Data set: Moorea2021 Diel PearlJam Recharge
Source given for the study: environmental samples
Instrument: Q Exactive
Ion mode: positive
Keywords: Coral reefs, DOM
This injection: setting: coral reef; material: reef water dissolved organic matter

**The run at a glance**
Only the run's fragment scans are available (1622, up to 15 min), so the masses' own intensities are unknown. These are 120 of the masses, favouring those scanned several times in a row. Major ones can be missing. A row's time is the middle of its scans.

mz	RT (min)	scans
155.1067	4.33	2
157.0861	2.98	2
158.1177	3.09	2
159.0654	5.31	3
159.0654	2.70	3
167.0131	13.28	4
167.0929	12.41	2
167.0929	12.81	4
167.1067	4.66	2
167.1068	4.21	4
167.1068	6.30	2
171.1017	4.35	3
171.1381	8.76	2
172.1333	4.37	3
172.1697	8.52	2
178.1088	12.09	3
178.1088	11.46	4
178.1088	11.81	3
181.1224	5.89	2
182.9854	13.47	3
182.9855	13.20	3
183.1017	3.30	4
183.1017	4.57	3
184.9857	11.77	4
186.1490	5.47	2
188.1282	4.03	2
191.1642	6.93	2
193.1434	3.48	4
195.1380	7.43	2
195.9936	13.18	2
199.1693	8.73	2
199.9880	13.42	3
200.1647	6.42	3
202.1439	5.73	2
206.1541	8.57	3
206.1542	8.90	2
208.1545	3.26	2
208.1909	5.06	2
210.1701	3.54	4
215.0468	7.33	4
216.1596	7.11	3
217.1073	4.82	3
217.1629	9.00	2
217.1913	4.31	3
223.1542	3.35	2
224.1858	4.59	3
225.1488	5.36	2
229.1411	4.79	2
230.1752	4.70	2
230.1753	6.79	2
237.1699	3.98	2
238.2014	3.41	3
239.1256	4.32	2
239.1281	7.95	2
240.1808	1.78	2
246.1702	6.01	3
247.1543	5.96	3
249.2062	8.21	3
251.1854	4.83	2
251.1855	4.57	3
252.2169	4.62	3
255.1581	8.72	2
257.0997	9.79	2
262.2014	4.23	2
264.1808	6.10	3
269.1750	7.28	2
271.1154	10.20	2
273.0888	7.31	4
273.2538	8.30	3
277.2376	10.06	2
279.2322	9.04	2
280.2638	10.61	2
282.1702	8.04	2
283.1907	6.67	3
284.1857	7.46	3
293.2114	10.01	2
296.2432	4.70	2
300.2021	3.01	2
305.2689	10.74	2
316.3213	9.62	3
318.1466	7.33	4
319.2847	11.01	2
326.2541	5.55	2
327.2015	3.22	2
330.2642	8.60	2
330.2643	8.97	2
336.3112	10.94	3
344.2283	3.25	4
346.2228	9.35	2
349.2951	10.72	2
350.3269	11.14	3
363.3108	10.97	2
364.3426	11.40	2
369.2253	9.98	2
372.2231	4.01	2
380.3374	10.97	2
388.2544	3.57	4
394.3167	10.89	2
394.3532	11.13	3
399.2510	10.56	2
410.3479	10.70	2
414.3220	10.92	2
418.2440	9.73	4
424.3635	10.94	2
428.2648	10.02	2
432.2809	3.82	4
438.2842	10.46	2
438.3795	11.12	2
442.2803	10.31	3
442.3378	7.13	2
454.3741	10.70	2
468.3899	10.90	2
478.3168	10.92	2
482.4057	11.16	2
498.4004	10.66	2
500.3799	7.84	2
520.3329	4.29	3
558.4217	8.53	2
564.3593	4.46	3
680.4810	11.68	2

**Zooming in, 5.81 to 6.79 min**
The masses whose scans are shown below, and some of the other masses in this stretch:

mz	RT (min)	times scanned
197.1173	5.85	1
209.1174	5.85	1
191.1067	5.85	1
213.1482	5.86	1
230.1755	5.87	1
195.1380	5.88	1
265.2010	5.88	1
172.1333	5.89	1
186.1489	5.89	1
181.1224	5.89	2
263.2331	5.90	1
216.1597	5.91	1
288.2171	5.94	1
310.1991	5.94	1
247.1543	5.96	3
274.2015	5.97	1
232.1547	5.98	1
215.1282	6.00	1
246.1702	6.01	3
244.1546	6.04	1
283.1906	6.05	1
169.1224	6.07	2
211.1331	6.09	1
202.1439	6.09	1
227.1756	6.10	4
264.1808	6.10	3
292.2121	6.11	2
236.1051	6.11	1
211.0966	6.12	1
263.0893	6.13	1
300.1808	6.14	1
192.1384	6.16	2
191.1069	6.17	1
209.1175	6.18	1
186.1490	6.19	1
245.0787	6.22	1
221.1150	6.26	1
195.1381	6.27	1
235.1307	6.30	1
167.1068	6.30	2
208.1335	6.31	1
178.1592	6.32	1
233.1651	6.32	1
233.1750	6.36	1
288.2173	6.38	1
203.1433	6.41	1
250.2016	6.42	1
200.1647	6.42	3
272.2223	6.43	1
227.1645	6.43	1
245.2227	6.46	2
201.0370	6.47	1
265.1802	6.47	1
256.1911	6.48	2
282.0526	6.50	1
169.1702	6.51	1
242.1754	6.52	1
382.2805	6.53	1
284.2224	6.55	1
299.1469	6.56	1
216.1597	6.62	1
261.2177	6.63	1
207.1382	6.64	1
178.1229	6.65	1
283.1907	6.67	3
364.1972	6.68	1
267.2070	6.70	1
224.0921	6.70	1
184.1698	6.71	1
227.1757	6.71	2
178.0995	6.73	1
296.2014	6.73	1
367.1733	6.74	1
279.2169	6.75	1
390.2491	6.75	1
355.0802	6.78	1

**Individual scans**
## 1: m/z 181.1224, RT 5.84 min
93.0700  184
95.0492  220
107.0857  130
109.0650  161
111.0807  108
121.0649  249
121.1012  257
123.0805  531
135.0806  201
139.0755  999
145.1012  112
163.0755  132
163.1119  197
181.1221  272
Assigned ions: 139.0755 C8H11O2+, 123.0805 C8H11O+, 121.1012 C9H13+. The ion is C11H17O2+. Confidence 1.00.

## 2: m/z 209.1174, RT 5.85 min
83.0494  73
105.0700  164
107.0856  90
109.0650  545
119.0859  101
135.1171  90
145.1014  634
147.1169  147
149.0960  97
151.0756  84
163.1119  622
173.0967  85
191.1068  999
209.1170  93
Fragment formulas: 191.1068 C12H15O2+, 163.1119 C11H15O+, 145.1014 C11H13+. The ion is C12H17O3+. Confidence 1.00.

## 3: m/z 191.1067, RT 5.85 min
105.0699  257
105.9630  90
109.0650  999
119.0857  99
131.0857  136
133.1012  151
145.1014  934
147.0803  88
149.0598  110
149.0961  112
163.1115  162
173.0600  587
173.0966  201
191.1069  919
Fragments: 145.1014 C11H13+, 109.0650 C7H9O+, 105.0699 C8H9+. The ion is C12H15O2+. Confidence 1.00.

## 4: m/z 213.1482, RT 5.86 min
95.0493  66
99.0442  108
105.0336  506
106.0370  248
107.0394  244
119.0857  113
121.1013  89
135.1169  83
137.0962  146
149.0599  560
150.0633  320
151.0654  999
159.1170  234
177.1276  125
Neutral losses: 2 H2O to 177.1276, 3 H2O to 159.1170. Assigned ions: 177.1276 C12H17O+, 159.1170 C12H15+, 137.0962 C9H13O+, 105.0336 C7H5O+. Likely formula C12H20O3 ([M+H]+, ion C12H21O3+). Some main peaks are unassigned, so the spectrum may be mixed.

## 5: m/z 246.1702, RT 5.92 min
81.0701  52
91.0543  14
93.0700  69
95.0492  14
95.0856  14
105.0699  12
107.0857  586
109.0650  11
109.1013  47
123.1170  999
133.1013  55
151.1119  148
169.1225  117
Assigned ions: 151.1119 C10H15O+, 123.1170 C9H15+, 107.0857 C8H11+. The ion is C12H24NO4+. Confidence 1.00. Class: Prenol lipids.

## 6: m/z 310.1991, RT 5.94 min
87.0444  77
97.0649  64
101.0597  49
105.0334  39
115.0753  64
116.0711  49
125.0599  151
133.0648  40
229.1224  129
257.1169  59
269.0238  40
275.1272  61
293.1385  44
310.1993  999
The ion is C15H29NNaO4+. Another ion of the same compound would help confirm this. Confidence 0.97.

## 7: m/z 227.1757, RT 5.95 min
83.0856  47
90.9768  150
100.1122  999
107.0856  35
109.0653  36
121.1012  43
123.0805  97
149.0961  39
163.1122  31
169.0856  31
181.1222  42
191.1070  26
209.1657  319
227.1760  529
Assigned ions: 209.1657 C12H21N2O+, 123.0805 C8H11O+, 100.1122 C6H14N+. The ion is C12H23N2O2+. Confidence 1.00.

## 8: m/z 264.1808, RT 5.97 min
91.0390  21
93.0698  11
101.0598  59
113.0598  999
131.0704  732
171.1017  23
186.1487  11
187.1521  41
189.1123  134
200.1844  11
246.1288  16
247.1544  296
Peaks explained: 247.1544 C12H23O5+, 189.1123 C9H17O4+, 131.0704 C6H11O3+, 113.0598 C6H9O2+. Likely formula C12H22O5 ([M+NH4]+, ion C12H26NO5+). Confidence 0.96.

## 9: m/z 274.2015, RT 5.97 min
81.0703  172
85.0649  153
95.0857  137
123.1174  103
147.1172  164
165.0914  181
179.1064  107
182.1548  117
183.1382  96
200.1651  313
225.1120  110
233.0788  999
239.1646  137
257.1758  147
Neutral losses: NH3 to 257.1758, H2O + NH3 to 239.1646. Fragments: 200.1651 C11H22NO2+, 81.0703 C6H9+. Tentative composition C14H28NO4+. Confidence 0.83.

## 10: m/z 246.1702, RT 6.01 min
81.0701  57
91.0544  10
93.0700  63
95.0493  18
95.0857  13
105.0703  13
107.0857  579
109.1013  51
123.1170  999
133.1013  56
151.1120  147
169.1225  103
Assigned ions: 169.1225 C10H17O2+, 151.1120 C10H15O+, 123.1170 C9H15+, 107.0857 C8H11+. The ion is C12H24NO4+. Confidence 1.00. Class: Prenol lipids.

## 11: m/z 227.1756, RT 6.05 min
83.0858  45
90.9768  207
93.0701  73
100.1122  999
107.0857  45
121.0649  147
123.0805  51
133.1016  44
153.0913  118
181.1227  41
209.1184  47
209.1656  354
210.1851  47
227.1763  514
Fragment formulas: 209.1656 C12H21N2O+, 121.0649 C8H9O+, 100.1122 C6H14N+. The ion is C12H23N2O2+. Confidence 1.00.

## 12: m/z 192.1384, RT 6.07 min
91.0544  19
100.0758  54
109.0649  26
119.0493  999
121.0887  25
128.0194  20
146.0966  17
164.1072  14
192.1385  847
Assigned ions: 119.0493 C8H7O+, 100.0758 C5H10NO+. The ion is C12H18NO+. Confidence 1.00. Class: Benzene and substituted derivatives.

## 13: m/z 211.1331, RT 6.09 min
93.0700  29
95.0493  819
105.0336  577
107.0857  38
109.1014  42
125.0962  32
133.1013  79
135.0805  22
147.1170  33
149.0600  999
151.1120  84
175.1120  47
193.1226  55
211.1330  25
Fragments: 193.1226 C12H17O2+, 151.1120 C10H15O+, 149.0600 C9H9O2+, 133.1013 C10H13+, 105.0336 C7H5O+, 95.0493 C6H7O+. The ion is C12H19O3+. Confidence 1.00.

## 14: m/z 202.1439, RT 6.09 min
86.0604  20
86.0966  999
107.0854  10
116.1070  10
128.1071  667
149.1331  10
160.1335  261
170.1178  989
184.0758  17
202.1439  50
Fragment formulas: 170.1178 C9H16NO2+, 160.1335 C8H18NO2+, 128.1071 C7H14NO+, 86.0966 C5H12N+. Likely formula C10H19NO3 ([M+H]+, ion C10H20NO3+). Confidence 0.99. Class: Carboxylic acids and derivatives.

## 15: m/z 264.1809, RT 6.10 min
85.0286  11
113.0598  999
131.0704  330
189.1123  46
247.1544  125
Fragment formulas: 247.1544 C12H23O5+, 189.1123 C9H17O4+, 131.0704 C6H11O3+, 113.0598 C6H9O2+. Likely formula C12H22O5 ([M+NH4]+, ion C12H26NO5+). Confidence 0.96.

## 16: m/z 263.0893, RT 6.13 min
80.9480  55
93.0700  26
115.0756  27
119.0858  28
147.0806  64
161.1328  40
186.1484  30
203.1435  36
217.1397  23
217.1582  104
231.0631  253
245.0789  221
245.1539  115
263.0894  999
Peaks explained: 245.0789 C12H14NaO4+, 231.0631 C11H12NaO4+, 147.0806 C10H11O+, 119.0858 C9H11+. The ion is C12H16NaO5+. Confidence 0.93.

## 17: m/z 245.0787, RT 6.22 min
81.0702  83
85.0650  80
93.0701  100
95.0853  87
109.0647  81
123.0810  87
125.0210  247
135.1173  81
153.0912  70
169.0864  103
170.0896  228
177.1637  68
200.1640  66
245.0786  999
Assigned ions: 169.0864 C9H13O3+, 125.0210 C4H6NaO3+, 93.0701 C7H9+. Tentative composition C12H14NaO4+. Confidence 0.82.

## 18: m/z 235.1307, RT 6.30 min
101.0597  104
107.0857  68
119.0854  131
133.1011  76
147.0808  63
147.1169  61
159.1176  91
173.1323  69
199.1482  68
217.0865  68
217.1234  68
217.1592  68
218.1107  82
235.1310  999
Assigned ions: 159.1176 C12H15+, 133.1011 C10H13+, 119.0854 C9H11+, 101.0597 C5H9O2+. Tentative composition C12H20NaO3+. Confidence 0.60.

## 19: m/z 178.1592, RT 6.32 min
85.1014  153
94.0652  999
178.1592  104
Assigned ions: 94.0652 C6H8N+, 85.1014 C6H13+. Likely formula C12H19N ([M+H]+, ion C12H20N+). Confidence 0.98. Class: Organonitrogen compounds.

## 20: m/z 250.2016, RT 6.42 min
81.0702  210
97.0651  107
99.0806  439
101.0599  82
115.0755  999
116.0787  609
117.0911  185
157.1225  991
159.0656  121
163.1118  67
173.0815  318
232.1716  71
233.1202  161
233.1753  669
Fragment formulas: 233.1753 C12H25O4+, 157.1225 C9H17O2+, 117.0911 C6H13O2+, 115.0755 C6H11O2+, 99.0806 C6H11O+, 81.0702 C6H9+. Likely formula C12H24O4 ([M+NH4]+, ion C12H28NO4+). Confidence 0.94.

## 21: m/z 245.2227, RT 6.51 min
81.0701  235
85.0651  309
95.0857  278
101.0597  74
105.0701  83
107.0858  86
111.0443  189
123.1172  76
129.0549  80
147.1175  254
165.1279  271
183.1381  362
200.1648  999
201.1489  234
Neutral losses: C2H7N to 200.1648. Low-mass fragments fit 123.1172 C9H15+, 101.0597 C5H9O2+, 95.0857 C7H11+, 85.0651 C5H9O+, 81.0701 C6H9+. Ranked ion formulas (unconfirmed): C13H29N2O2+, score 0.13. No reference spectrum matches.

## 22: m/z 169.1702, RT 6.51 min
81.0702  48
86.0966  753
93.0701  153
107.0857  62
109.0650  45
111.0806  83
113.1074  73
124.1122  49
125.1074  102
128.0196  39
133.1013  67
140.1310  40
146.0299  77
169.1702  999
Peaks explained: 125.1074 C7H13N2+, 86.0966 C5H12N+. Likely formula C10H20N2 ([M+H]+, ion C10H21N2+). Confidence 0.86.

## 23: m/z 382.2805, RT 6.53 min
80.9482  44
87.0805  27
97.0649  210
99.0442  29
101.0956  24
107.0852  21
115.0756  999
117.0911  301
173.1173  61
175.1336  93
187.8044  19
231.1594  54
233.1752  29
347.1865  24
Fragments: 117.0911 C6H13O2+, 115.0756 C6H11O2+, 97.0649 C6H9O+. Likely formula C18H36O7 ([M+NH4]+, ion C18H40NO7+). Confidence 0.99. Class: Organooxygen compounds.
Possible structures for C18H36O7 [M+NH4]+ (probability): CC(O)COC(C)COC(C)COC(C)COC(C)COCC1CO1 (in silico) 0.07; CC(O)COC(C)COCC(C)OCC(C)OCC1COC(C)(C)O1 0.04; CC(=O)COCC(C)OCC(C)OCC(C)OCC(C)OCC(C)O (in silico) 0.03; other 0.86

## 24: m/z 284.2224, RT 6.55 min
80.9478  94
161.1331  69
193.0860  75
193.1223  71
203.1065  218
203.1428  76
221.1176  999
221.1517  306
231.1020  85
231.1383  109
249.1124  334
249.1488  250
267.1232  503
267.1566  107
Tentative composition C16H30NO3+. This scan alone may not settle the call. Some main peaks are unassigned, so the spectrum may be mixed.

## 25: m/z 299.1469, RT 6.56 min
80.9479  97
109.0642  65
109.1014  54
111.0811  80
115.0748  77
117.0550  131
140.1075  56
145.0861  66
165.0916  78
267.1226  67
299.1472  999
Likely formula C13H24O6 ([M+Na]+, ion C13H24NaO6+). Another ion of the same compound would help confirm this. Confidence 0.93.

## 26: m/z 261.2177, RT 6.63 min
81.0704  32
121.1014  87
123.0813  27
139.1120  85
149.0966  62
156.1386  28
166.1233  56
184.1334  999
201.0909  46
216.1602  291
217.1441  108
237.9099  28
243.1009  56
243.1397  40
Neutral losses: C2H7N to 216.1602. Tentative composition C13H29N2O3+. Another ion of the same compound would help confirm this. Confidence 0.75.

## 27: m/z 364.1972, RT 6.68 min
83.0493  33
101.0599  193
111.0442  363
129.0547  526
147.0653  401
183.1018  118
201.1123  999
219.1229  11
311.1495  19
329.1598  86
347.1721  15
Fragments: 201.1123 C10H17O4+, 147.0653 C6H11O4+, 129.0547 C6H9O3+, 111.0442 C6H7O2+. Tentatively 6-[4-(5-carboxypentanoyloxy)butoxy]-6-oxohexanoic acid, O=C(O)CCCCC(=O)OCCCCOC(=O)CCCCC(=O)O (C16H26O8, [M+NH4]+). Confidence 0.63. Class: Carboxylic acids and derivatives.
Possible structures for C16H26O8 [M+NH4]+ (probability): 6-[4-(5-carboxypentanoyloxy)butoxy]-6-oxohexanoic acid, O=C(O)CCCCC(=O)OCCCCOC(=O)CCCCC(=O)O 0.63; 6-[3-(5-carboxypentanoyloxy)butoxy]-6-oxohexanoic acid, CC(CCOC(=O)CCCCC(=O)O)OC(=O)CCCCC(=O)O 0.15; other 0.22

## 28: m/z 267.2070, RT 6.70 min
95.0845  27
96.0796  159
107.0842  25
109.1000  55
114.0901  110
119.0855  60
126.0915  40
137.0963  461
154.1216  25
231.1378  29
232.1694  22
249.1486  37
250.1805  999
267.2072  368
Neutral losses: NH3 to 250.1805. The ion is C15H27N2O2+. This scan alone may not settle the call. Confidence 0.96.

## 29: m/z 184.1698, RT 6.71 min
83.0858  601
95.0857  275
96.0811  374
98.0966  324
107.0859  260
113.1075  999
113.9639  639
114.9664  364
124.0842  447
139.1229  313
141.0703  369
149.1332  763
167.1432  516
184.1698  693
Neutral losses: NH3 to 167.1432, H2O + NH3 to 149.1332. Assigned ions: 167.1432 C11H19O+, 149.1332 C11H17+, 96.0811 C6H10N+, 83.0858 C6H11+. The ion is C11H22NO+. Confidence 0.98.

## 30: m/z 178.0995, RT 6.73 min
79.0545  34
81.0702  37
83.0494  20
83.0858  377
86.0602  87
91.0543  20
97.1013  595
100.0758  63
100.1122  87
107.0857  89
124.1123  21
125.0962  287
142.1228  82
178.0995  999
Neutral losses: HCl to 142.1228. Peaks explained: 97.1013 C7H13+, 86.0602 C4H8NO+, 83.0858 C6H11+. Tentatively 8-chlorooctanamide, NC(=O)CCCCCCCCl (C8H16ClNO, [M+H]+). Confidence 0.64.
Possible structures for C8H16ClNO [M+H]+ (probability): 8-chlorooctanamide, NC(=O)CCCCCCCCl 0.64; other 0.36

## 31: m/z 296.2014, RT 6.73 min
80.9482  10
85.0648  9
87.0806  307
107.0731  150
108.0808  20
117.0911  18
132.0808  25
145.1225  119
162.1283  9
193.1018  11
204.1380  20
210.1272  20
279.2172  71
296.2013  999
Low-mass fragments fit 145.1225 C8H17O2+, 132.0808 C9H10N+, 117.0911 C6H13O2+, 108.0808 C7H10N+, 87.0806 C5H11O+. Formula: undetermined. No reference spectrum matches.

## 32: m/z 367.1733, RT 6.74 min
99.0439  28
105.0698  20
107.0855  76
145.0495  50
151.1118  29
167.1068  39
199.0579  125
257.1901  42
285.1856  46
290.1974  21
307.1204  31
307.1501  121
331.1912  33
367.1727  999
Low-mass fragments fit 151.1118 C10H15O+, 145.0495 C6H9O4+, 107.0855 C8H11+, 105.0698 C8H9+, 99.0439 C5H7O2+. Formula: undetermined. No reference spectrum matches.

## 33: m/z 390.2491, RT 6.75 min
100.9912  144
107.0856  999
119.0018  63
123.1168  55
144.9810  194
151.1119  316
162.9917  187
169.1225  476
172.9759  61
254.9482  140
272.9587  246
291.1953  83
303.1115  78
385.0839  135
Assigned product ions: 169.1225 C10H17O2+, 151.1119 C10H15O+, 107.0856 C8H11+. Tentative composition C19H36NO7+. Confidence 0.71.
Possible structures for C19H32O7 [M+NH4]+ (probability): CC(=O)C=CC1C(C)CC(OC2OC(CO)C(O)C(O)C2O)CC1(C)C 0.18; CC1CC(OC2OC(CO)C(O)C(O)C2O)CC(C)(C)C1C=CCC=O 0.09; CCCCC(CCC=O)(OC(=O)CCC(=O)OCC)C1COC(C)(C)O1 0.06; other 0.67

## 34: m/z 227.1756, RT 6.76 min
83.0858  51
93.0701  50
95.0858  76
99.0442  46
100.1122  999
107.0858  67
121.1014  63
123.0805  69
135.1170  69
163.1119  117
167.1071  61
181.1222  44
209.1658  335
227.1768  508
Neutral losses: H2O to 209.1658. The ion is C12H23N2O2+. This scan alone may not settle the call. Confidence 0.95.

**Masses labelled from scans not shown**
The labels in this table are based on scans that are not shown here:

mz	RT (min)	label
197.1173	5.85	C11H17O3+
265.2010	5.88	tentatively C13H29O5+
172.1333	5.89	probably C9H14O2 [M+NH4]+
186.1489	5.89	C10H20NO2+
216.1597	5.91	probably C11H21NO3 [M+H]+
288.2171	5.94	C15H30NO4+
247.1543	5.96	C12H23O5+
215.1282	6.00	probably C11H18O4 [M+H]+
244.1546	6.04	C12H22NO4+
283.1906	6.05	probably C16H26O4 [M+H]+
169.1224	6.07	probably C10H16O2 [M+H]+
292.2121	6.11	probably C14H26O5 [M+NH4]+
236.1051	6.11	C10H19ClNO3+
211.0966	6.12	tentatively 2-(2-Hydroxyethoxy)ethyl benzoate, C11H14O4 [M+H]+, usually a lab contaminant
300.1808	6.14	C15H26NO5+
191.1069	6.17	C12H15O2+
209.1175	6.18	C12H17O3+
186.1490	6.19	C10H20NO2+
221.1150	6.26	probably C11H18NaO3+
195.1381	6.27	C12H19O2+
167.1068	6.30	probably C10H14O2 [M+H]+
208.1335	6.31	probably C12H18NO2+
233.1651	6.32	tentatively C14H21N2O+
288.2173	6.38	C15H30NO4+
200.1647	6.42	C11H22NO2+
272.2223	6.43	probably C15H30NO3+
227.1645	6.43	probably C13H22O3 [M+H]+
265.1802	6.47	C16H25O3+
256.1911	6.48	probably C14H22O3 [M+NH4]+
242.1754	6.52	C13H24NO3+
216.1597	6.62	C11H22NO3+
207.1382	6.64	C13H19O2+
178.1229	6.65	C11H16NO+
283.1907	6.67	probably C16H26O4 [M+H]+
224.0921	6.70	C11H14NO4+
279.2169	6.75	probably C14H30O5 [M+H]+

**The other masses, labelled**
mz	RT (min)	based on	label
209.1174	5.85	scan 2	C12H17O3+
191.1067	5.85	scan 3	C12H15O2+
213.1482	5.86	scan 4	probably C12H20O3 [M+H]+ (the spectrum may be mixed)
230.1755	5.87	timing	probably [M+NH4]+ of the molecule that gives 213.1482 (C12H20O3)
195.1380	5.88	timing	probably [M+H-H2O]+ of the molecule that gives 213.1482 (C12H20O3)
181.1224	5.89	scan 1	C11H17O2+
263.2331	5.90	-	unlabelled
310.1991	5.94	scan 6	probably C15H29NNaO4+
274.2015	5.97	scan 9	tentatively C14H28NO4+
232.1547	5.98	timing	probably [M+NH4]+ of the molecule that gives 215.1282 (C11H18O4)
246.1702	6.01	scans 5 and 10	C12H24NO4+
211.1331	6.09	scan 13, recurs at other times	C12H19O3+ (perhaps background, or a peak's tail)
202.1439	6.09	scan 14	probably C10H19NO3 [M+H]+
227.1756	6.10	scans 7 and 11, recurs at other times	C12H23N2O2+ (perhaps background, or a peak's tail)
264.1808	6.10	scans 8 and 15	probably C12H22O5 [M+NH4]+
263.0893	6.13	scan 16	C12H16NaO5+
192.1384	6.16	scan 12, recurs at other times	C12H18NO+ (perhaps background, or a peak's tail)
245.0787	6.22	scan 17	tentatively C12H14NaO4+
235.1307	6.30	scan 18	tentatively C12H20NaO3+
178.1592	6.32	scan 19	probably C12H19N [M+H]+
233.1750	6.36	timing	probably [M+H]+ of the molecule that gives 250.2016 (C12H24O4)
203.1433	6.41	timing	probably [M+H-2H2O]+ of the molecule that gives 256.1911 (C14H22O3)
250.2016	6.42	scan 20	probably C12H24O4 [M+NH4]+
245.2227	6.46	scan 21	unlabelled
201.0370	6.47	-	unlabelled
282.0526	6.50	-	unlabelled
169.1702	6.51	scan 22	probably C10H20N2 [M+H]+
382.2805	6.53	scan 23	probably C18H36O7 [M+NH4]+
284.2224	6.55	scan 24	tentatively C16H30NO3+ (the spectrum may be mixed)
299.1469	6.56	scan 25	probably C13H24O6 [M+Na]+
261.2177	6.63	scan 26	tentatively C13H29N2O3+
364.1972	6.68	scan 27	tentatively 6-[4-(5-carboxypentanoyloxy)butoxy]-6-oxohexanoic acid, C16H26O8 [M+NH4]+, usually a lab contaminant
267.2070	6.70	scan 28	probably C15H27N2O2+
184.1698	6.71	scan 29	C11H22NO+
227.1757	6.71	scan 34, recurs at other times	probably C12H23N2O2+ (perhaps background, or a peak's tail)
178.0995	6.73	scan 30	tentatively 8-chlorooctanamide, C8H16ClNO [M+H]+
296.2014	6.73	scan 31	unlabelled
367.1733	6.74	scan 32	unlabelled
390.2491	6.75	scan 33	tentatively C19H36NO7+
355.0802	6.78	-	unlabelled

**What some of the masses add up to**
- At 5.86 min, 3 masses probably come from one molecule, C12H20O3: 213.1482 [M+H]+, 230.1755 [M+NH4]+ and 195.1380 [M+H-H2O]+.
- At 6.00 min, 2 masses probably come from one molecule, C11H18O4: 215.1282 [M+H]+ and 232.1547 [M+NH4]+.
- At 6.42 min, 2 masses probably come from one molecule, C12H24O4: 250.2016 [M+NH4]+ and 233.1750 [M+H]+.
- At 6.48 min, 2 masses probably come from one molecule, C14H22O3: 256.1911 [M+NH4]+ and 203.1433 [M+H-2H2O]+.